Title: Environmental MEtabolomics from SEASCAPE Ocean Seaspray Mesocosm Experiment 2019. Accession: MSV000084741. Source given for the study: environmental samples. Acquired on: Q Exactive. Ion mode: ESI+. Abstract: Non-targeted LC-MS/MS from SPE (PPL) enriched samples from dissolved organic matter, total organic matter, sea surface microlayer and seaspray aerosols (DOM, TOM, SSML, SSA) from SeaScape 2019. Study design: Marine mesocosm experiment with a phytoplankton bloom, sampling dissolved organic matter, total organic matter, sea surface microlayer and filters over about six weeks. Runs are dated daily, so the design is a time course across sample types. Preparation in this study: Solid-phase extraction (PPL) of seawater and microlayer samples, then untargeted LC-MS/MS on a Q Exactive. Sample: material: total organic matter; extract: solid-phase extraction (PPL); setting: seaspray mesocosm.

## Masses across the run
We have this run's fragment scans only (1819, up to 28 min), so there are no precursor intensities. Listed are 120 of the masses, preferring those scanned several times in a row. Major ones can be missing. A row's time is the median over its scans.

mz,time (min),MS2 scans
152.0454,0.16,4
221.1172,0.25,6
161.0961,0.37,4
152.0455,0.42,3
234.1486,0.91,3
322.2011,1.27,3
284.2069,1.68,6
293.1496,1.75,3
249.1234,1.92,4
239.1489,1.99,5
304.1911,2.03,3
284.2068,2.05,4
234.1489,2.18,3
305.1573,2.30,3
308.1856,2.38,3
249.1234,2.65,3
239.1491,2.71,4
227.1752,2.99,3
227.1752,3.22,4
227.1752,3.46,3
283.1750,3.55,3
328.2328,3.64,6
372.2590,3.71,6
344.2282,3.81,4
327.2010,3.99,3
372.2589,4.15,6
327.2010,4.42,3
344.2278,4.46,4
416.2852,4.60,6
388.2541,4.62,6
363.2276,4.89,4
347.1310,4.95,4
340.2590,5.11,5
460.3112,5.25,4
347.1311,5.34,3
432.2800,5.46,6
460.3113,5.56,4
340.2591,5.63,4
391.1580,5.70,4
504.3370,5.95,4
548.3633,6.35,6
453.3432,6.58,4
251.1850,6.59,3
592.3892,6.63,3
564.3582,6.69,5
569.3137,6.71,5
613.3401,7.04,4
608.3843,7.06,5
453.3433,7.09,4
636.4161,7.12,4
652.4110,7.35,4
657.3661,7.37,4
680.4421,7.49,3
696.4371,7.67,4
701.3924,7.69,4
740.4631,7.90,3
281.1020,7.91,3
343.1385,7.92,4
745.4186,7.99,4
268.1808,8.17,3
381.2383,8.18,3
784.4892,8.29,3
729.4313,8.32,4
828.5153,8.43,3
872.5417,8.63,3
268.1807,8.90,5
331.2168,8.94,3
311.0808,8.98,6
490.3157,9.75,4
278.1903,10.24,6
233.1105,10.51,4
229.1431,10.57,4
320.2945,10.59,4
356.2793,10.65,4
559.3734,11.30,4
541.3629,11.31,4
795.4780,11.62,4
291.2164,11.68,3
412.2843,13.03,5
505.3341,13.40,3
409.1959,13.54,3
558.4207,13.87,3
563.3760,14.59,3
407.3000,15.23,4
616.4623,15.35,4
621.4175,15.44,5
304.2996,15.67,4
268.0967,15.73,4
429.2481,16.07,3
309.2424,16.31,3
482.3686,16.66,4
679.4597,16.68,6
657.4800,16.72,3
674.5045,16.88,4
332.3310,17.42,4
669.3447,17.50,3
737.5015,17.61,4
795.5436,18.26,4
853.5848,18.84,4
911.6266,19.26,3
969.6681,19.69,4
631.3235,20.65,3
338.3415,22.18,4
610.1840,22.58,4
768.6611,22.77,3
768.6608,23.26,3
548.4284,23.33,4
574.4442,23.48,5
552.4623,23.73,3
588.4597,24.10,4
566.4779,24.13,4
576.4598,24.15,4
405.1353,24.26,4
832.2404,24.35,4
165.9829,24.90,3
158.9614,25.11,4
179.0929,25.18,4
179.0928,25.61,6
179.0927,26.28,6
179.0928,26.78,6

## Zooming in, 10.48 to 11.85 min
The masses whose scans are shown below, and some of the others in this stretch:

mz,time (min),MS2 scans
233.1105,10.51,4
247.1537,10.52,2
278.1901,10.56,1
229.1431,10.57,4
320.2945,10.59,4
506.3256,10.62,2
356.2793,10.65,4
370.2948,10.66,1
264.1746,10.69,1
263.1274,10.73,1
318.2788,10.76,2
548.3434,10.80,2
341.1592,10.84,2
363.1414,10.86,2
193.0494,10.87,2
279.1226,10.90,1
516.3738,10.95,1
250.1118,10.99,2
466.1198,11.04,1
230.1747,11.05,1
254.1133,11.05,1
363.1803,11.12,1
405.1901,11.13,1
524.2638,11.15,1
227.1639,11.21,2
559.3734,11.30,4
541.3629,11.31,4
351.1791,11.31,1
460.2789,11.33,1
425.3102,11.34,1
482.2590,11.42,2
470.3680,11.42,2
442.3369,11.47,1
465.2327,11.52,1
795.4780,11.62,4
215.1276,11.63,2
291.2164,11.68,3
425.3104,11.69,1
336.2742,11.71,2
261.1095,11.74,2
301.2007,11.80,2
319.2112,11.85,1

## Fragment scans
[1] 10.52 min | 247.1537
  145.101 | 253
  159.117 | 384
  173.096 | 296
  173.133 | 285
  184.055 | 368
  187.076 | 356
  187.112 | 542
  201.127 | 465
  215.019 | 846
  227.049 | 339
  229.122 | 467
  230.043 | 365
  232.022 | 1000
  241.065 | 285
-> Composition C12H23O5+; not identified further. This ion alone may not settle the call.

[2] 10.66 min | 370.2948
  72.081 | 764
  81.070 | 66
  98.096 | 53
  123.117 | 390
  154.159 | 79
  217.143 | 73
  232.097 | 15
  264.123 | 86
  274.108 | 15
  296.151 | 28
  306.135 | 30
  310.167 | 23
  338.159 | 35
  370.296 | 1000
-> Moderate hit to Methyl 1,2,2,6,6-pentamethyl-4-piperidinyl sebacate, C(CCCCCC(=O)OC)CCC(=O)OC1CC(C)(C)N(C)C(C)(C)C1; C21H39NO4 as [M+H]+. The formula is firmer than the structure.
Peak assignments: m/z 370.296 C21H40NO4+ (precursor); m/z 154.159 C10H20N+; m/z 123.117 C9H15+; m/z 98.096 C6H12N+; m/z 81.070 C6H9+; m/z 72.081 C4H10N+

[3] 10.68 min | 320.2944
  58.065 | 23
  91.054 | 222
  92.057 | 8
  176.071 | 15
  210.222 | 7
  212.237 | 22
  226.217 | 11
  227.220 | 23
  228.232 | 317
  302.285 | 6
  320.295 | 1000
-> C21H38NO+; most likely C21H38NO as [M]+. No structure assigned.
Candidates for C21H38NO [M]+, with the chance of each: 0.48 benzyl-(12-hydroxydodecyl)-dimethylazanium, C[N+](C)(CCCCCCCCCCCCO)Cc1ccccc1; 0.12 benzyl-(2-hydroxydodecyl)-dimethylazanium, CCCCCCCCCCC(O)C[N+](C)(C)Cc1ccccc1; 0.10 benzyl-(11-hydroxydodecyl)-dimethylazanium, CC(O)CCCCCCCCCC[N+](C)(C)Cc1ccccc1; 0.30 not listed
Peak assignments: m/z 320.295 C21H38NO+ (precursor); m/z 228.232 C14H30NO+ loss of C7H8; m/z 212.237 C14H30N+ loss of C7H8O; m/z 91.054 C7H7+; m/z 58.065 C3H8N+

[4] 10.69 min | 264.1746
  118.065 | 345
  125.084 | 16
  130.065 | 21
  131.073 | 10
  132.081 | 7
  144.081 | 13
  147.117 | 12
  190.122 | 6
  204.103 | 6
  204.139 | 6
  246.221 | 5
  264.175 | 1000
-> Composition C19H22N+; not identified further.
Candidates for C19H21N [M+H]+, with the chance of each: 0.18 3-(5-phenylpentyl)-1H-indole, c1ccc(CCCCCc2c[nH]c3ccccc23)cc1; 0.82 not listed
Peak assignments: m/z 264.175 C19H22N+ (precursor); m/z 130.065 C9H8N+ loss of C10H14; m/z 118.065 C8H8N+ loss of C11H14

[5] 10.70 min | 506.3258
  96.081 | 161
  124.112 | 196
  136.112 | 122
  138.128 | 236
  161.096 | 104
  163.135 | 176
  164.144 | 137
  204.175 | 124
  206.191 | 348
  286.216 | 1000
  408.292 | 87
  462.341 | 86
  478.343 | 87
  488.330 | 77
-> Ranked ion formulas (unconfirmed): C32H44NO4+, score 0.75. Under C32H44NO4+: assigned product ions: 286.216 C19H28NO+, 206.191 C14H24N+, 204.175 C14H22N+, 164.144 C11H18N+, 161.096 C11H13O+, 138.128 C9H16N+, 136.112 C9H14N+, 124.112 C8H14N+, 96.081 C6H10N+.

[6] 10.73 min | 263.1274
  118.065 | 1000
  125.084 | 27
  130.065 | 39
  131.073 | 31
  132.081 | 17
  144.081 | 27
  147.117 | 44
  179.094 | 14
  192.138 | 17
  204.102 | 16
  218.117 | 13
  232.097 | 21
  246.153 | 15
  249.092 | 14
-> Tentative composition C15H19O4+. The call may need more than this one scan. Much of the strong signal is not assigned to this ion.

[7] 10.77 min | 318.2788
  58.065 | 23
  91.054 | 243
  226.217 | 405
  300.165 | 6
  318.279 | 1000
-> C21H36NO+; most likely C21H36NO as [M]+. No structure assigned. Class: Benzene and substituted derivatives.
Candidates for C21H36NO [M]+, with the chance of each: 0.23 CC(=O)CCCCCCCCCC[N+](C)(C)Cc1ccccc1 (in silico); 0.77 not listed
Peak assignments: m/z 318.279 C21H36NO+ (precursor); m/z 226.217 C14H28NO+ loss of C7H8; m/z 91.054 C7H7+; m/z 58.065 C3H8N+

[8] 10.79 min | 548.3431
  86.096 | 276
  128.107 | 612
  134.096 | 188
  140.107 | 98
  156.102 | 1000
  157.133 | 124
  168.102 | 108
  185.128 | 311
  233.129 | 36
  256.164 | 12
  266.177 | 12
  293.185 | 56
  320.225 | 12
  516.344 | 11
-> Tentative composition C28H46N5O6+.
Peak assignments: m/z 293.185 C16H25N2O3+; m/z 185.128 C9H17N2O2+; m/z 168.102 C9H14NO2+; m/z 157.133 C8H17N2O+; m/z 156.102 C8H14NO2+; m/z 140.107 C8H14NO+; m/z 134.096 C9H12N+; m/z 128.107 C7H14NO+; m/z 86.096 C5H12N+

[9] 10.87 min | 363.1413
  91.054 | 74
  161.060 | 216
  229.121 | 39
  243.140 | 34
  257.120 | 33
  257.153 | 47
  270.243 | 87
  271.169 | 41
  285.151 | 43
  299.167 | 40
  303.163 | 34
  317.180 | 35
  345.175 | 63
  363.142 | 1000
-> Composition C17H24NaO7+; not identified further. This ion alone may not settle the call.

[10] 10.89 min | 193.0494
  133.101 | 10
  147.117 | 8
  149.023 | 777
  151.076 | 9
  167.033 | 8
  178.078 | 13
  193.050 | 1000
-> Composition C10H9O4+; not identified further.
Peak assignments: m/z 193.050 C10H9O4+ (precursor); m/z 149.023 C8H5O3+ loss of C2H4O

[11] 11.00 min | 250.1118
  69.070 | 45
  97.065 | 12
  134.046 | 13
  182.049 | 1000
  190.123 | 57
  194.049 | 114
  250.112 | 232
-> [M+H]+ of C11H15N5S, probably N-(3-methylbut-2-enyl)-2-methylsulfanyl-7H-purin-6-amine, CSc1nc(NCC=C(C)C)c2[nH]cnc2n1.
Candidates for C11H15N5S [M+H]+, with the chance of each: 0.75 N-(3-methylbut-2-enyl)-2-methylsulfanyl-7H-purin-6-amine, CSc1nc(NCC=C(C)C)c2[nH]cnc2n1; 0.25 not listed
Peak assignments: m/z 250.112 C11H16N5S+ (precursor); m/z 194.049 C7H8N5S+ (piece *CNc1nc(SC)nc2nc[nH]c12); m/z 182.049 C6H8N5S+ (piece *Nc1nc(SC)nc2nc[nH]c12); m/z 69.070 C5H9+ (piece *CC=C(C)C)

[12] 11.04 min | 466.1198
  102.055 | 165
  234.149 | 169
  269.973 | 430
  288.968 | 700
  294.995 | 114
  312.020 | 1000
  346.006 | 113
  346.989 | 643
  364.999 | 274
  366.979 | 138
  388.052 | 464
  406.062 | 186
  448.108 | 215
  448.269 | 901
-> Neutral losses: H2O to 448.108. By mass alone: 102.055 C4H8NO2+.

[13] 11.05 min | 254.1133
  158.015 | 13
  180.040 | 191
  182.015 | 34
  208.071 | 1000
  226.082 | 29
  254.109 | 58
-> C11H16N3O4+; most likely C11H15N3O4 as [M+H]+. No structure assigned.
Candidates for C11H15N3O4 [M+H]+, with the chance of each: 0.06 diethyl 2-[(1H-pyrazol-5-ylamino)methylidene]propanedioate, CCOC(=O)C(=CNc1ccn[nH]1)C(=O)OCC; 0.05 diethyl 2,6-diaminopyridine-3,5-dicarboxylate, CCOC(=O)c1cc(C(=O)OCC)c(N)nc1N; 0.89 not listed
Peak assignments: m/z 208.071 C9H10N3O3+ loss of C2H6O; m/z 180.040 C7H6N3O3+ loss of C4H10O

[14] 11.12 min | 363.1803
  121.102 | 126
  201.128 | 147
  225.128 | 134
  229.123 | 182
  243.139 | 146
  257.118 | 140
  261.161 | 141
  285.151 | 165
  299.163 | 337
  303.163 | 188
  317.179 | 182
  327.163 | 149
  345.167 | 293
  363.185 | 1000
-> Neutral losses: C6H10O5 to 201.128.

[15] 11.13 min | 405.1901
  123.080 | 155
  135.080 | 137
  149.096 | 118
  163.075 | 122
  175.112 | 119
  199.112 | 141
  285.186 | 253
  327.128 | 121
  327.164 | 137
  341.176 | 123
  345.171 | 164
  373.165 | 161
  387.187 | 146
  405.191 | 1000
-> Composition C22H29O7+; not identified further.

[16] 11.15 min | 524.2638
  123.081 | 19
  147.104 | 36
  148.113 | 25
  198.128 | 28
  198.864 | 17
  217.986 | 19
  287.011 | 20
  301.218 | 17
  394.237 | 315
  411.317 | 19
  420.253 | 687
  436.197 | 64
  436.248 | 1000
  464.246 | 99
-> Tentative composition C30H38NO7+.
Peak assignments: m/z 436.248 C27H34NO4+ loss of C3H4O3; m/z 420.253 C27H34NO3+ loss of C3H4O4; m/z 394.237 C25H32NO3+ loss of C5H6O4

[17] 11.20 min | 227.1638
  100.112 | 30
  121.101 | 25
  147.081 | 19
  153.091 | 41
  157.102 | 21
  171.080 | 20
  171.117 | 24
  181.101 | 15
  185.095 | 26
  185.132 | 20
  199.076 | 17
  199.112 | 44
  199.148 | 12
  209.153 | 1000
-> C13H23O3+; most likely C13H22O3 as [M+H]+. No structure assigned.
Peak assignments: m/z 209.153 C13H21O2+ loss of H2O; m/z 153.091 C9H13O2+ loss of C4H10O

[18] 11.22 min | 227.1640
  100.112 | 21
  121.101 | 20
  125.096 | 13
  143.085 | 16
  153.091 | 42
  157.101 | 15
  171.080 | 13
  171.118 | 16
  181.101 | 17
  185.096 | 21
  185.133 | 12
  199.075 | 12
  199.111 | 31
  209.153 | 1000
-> C13H23O3+; most likely C13H22O3 as [M+H]+. No structure assigned.
Candidates for C13H22O3 [M+H]+, with the chance of each: 0.19 5-heptyl-5-hydroxy-3,4-dimethylfuran-2-one, CCCCCCCC1(O)OC(=O)C(C)=C1C; 0.08 3-(1-Hydroxyoctyl)-5-methyl-2(5H)-furanone, CCCCCCCC(O)C1=CC(C)OC1=O; 0.05 2-hydroxy-3-nonyl-2H-furan-5-one, CCCCCCCCCC1=CC(=O)OC1O; 0.68 not listed
Peak assignments: m/z 209.153 C13H21O2+ loss of H2O; m/z 153.091 C9H13O2+ loss of C4H10O

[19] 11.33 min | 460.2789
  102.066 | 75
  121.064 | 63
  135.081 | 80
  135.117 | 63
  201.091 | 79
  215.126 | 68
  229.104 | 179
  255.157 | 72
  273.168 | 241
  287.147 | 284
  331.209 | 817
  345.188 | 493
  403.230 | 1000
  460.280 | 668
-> By mass alone: 135.117 C10H15+, 135.081 C9H11O+, 121.064 C8H9O+, 102.066 C3H8N3O+.

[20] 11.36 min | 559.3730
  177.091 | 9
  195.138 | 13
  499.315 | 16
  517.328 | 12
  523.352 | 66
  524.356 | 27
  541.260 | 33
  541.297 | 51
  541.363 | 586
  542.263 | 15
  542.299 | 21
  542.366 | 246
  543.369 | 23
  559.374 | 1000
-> Tentative composition C32H51N2O6+.
Candidates for C32H50N2O6 [M+H]+, with the chance of each: 0.12 CC1CC(C)CC(C)C(O)C(C#N)=CC=CCC(C2CCCC2C(=O)N2CCOCC2)OC(=O)CC(O)C(C)C1; 0.04 CC1(C)CC(C(CC(=O)O)NC(=O)CON=C2C=C3CCC4C(CCC5(C)C4CCC5(C)O)C3(C)CC2)CCO1; 0.84 not listed
Peak assignments: m/z 559.374 C32H51N2O6+ (precursor); m/z 541.363 C32H49N2O5+ loss of H2O; m/z 523.352 C32H47N2O4+ loss of 2 H2O

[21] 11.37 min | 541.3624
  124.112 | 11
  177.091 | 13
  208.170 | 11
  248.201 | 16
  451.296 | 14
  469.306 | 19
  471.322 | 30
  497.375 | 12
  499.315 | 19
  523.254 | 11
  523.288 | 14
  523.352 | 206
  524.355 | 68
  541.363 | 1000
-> C32H49N2O5+; most likely C32H48N2O5 as [M+H]+. No structure assigned.
Peak assignments: m/z 541.363 C32H49N2O5+ (precursor); m/z 523.352 C32H47N2O4+ loss of H2O; m/z 499.315 C29H43N2O5+ loss of C3H6; m/z 471.322 C28H43N2O4+ loss of C4H6O; m/z 469.306 C28H41N2O4+ loss of C4H8O; m/z 451.296 C28H39N2O3+ loss of C4H10O2; m/z 248.201 C16H26NO+; m/z 208.170 C13H22NO+; m/z 177.091 C11H13O2+; m/z 124.112 C8H14N+

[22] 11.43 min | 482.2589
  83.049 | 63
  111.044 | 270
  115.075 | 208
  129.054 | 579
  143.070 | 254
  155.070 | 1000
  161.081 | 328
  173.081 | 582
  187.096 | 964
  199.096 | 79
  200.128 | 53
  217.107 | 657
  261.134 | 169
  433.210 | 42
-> C21H40NO11+; most likely C21H36O11 as [M+NH4]+. No structure assigned.
Peak assignments: m/z 261.134 C12H21O6+; m/z 217.107 C10H17O5+; m/z 200.128 C10H18NO3+; m/z 199.096 C10H15O4+; m/z 187.096 C9H15O4+; m/z 173.081 C8H13O4+; m/z 161.081 C7H13O4+; m/z 155.070 C8H11O3+; m/z 143.070 C7H11O3+; m/z 129.054 C6H9O3+; m/z 115.075 C6H11O2+; m/z 111.044 C6H7O2+; m/z 83.049 C5H7O+

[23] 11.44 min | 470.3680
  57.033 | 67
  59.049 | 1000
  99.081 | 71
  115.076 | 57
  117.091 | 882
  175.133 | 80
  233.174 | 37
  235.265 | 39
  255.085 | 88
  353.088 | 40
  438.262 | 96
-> C23H52NO8+; most likely C23H48O8 as [M+NH4]+. No structure assigned.
Candidates for C23H48O8 [M+NH4]+, with the chance of each: 0.19 CCOCC(C)OCC(C)OCC(C)OCC(C)OCC(C)OCC(C)OCC(C)O; 0.18 CCOC(C)COC(C)COC(C)COC(C)COC(C)COC(C)COC(C)CO; 0.63 not listed
Peak assignments: m/z 175.133 C9H19O3+; m/z 117.091 C6H13O2+; m/z 115.076 C6H11O2+; m/z 99.081 C6H11O+; m/z 59.049 C3H7O+; m/z 57.033 C3H5O+

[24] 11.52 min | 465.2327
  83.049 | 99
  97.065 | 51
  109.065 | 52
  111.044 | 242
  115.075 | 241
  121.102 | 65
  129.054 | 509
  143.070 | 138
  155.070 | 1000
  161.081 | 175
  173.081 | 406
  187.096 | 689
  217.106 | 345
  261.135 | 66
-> C21H37O11+; most likely C21H36O11 as [M+H]+. No structure assigned. Class: Carboxylic acids and derivatives.
Peak assignments: m/z 217.106 C10H17O5+; m/z 187.096 C9H15O4+; m/z 173.081 C8H13O4+; m/z 161.081 C7H13O4+; m/z 155.070 C8H11O3+; m/z 143.070 C7H11O3+; m/z 129.054 C6H9O3+; m/z 121.102 C9H13+; m/z 115.075 C6H11O2+; m/z 111.044 C6H7O2+; m/z 109.065 C7H9O+; m/z 97.065 C6H9O+; m/z 83.049 C5H7O+

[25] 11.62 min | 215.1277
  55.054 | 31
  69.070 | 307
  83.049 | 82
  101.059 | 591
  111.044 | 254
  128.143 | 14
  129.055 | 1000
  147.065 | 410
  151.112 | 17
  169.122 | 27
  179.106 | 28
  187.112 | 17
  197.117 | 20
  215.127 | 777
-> C11H19O4+; most likely C11H18O4 as [M+H]+. No structure assigned.
Candidates for C11H18O4 [M+H]+, with the chance of each: 0.09 3,3-dimethyl-1,5-dioxacycloundecane-6,11-dione, CC1(C)COC(=O)CCCCC(=O)OC1; 0.09 1,7-dioxacyclotridecane-8,13-dione, O=C1CCCCC(=O)OCCCCCO1; 0.82 not listed
Peak assignments: m/z 215.127 C11H19O4+ (precursor); m/z 147.065 C6H11O4+ loss of C5H8; m/z 129.055 C6H9O3+ loss of C5H10O; m/z 111.044 C6H7O2+ loss of C5H12O2; m/z 101.059 C5H9O2+ loss of C6H10O2; m/z 83.049 C5H7O+ loss of C6H12O3; m/z 69.070 C5H9+ loss of C6H10O4

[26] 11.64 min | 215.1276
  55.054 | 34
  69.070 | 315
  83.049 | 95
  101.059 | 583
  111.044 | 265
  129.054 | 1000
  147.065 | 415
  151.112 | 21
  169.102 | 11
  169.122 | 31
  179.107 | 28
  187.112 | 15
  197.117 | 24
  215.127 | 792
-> C11H19O4+; most likely C11H18O4 as [M+H]+. No structure assigned.
Candidates for C11H18O4 [M+H]+, with the chance of each: 0.09 3,3-dimethyl-1,5-dioxacycloundecane-6,11-dione, CC1(C)COC(=O)CCCCC(=O)OC1; 0.09 1,7-dioxacyclotridecane-8,13-dione, O=C1CCCCC(=O)OCCCCCO1; 0.82 not listed
Peak assignments: m/z 215.127 C11H19O4+ (precursor); m/z 147.065 C6H11O4+ loss of C5H8; m/z 129.054 C6H9O3+ loss of C5H10O; m/z 111.044 C6H7O2+ loss of C5H12O2; m/z 101.059 C5H9O2+ loss of C6H10O2; m/z 83.049 C5H7O+ loss of C6H12O3; m/z 69.070 C5H9+ loss of C6H10O4

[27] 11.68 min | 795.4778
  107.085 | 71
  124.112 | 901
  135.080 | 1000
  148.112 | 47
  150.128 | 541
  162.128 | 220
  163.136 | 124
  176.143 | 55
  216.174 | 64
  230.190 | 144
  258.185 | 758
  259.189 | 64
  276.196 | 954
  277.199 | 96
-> By mass alone: 162.128 C11H16N+, 150.128 C10H16N+, 135.080 C9H11O+, 124.112 C8H14N+, 107.085 C8H11+.

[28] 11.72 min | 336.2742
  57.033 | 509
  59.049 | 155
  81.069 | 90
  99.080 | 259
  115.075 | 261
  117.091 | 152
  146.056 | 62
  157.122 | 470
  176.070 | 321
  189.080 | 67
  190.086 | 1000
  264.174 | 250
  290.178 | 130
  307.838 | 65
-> Composition C17H38NO5+; not identified further. A better scan would help confirm this.
Peak assignments: m/z 157.122 C9H17O2+; m/z 117.091 C6H13O2+; m/z 115.075 C6H11O2+; m/z 99.080 C6H11O+; m/z 81.069 C6H9+; m/z 59.049 C3H7O+; m/z 57.033 C3H5O+

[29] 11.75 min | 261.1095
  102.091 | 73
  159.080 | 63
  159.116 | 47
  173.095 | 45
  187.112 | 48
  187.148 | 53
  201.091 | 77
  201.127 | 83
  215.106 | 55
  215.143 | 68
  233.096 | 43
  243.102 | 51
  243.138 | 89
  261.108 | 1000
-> Tentative composition C13H18NaO4+. A better scan would help confirm this.

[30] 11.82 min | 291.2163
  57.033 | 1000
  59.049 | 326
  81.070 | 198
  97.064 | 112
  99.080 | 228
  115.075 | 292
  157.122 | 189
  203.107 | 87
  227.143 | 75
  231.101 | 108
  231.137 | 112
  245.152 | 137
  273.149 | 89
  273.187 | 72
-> [M+H]+ of C15H30O5; a weak lead is C=CCOCC(C)OCC(C)OCC(C)OCC(C)O or something close to it.
Candidates for C15H30O5 [M+H]+, with the chance of each: 0.37 C=CCOCC(C)OCC(C)OCC(C)OCC(C)O; 0.12 2-[2-[2-(2-prop-2-enoxypropoxy)propoxy]propoxy]propan-1-ol, C=CCOC(C)COC(C)COC(C)COC(C)CO; 0.51 not listed
Peak assignments: m/z 157.122 C9H17O2+ loss of C6H14O3; m/z 115.075 C6H11O2+ loss of C9H20O3; m/z 99.080 C6H11O+ loss of C9H20O4; m/z 97.064 C6H9O+; m/z 81.070 C6H9+; m/z 59.049 C3H7O+; m/z 57.033 C3H5O+

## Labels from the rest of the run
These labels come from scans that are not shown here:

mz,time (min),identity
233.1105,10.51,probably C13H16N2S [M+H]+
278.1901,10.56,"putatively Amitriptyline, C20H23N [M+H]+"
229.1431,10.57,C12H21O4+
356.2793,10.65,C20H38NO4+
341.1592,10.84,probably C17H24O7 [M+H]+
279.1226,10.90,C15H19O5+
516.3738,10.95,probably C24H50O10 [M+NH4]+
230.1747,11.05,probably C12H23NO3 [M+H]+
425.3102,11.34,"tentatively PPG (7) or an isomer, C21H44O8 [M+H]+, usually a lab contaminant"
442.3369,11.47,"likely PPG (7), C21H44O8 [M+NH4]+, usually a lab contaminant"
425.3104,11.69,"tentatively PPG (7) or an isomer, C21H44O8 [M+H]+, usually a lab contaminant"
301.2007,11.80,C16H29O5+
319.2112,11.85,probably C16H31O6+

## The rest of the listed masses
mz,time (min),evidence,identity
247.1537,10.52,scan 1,probably C12H23O5+
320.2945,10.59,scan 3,probably C21H38NO [M]+
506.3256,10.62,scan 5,unknown
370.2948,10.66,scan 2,"tentatively Methyl 1,2,2,6,6-pentamethyl-4-piperidinyl sebacate or an isomer, C21H39NO4 [M+H]+, usually a lab contaminant"
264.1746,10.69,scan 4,C19H22N+
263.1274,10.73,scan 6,tentatively C15H19O4+ (the spectrum may be mixed)
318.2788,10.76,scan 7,probably C21H36NO [M]+
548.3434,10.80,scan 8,tentatively C28H46N5O6+
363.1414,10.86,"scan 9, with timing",probably [M+Na]+ of the molecule that gives 341.1592 (C17H24O7)
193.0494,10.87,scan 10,C10H9O4+
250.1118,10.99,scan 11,"likely N-(3-methylbut-2-enyl)-2-methylsulfanyl-7H-purin-6-amine, C11H15N5S [M+H]+"
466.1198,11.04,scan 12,unknown
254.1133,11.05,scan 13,probably C11H15N3O4 [M+H]+
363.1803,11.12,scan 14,unknown
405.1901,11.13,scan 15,probably C22H29O7+
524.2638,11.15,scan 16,tentatively C30H38NO7+
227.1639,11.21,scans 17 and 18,probably C13H22O3 [M+H]+
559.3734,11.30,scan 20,tentatively C32H51N2O6+
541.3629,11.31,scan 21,probably C32H48N2O5 [M+H]+
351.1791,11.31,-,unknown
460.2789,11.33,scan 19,unknown
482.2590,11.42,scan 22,probably C21H36O11 [M+NH4]+
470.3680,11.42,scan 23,probably C23H48O8 [M+NH4]+
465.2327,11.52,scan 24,probably C21H36O11 [M+H]+
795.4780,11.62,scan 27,unknown
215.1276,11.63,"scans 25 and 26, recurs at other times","probably C11H18O4 [M+H]+ (perhaps background, or a peak's tail)"
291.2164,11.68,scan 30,"tentatively C=CCOCC(C)OCC(C)OCC(C)OCC(C)O or an isomer, C15H30O5 [M+H]+, usually a lab contaminant"
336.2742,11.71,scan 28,probably C17H38NO5+
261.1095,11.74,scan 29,tentatively C13H18NaO4+

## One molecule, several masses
- At 10.84 min, 2 masses probably come from one molecule, C17H24O7: 341.1592 [M+H]+ and 363.1414 [M+Na]+.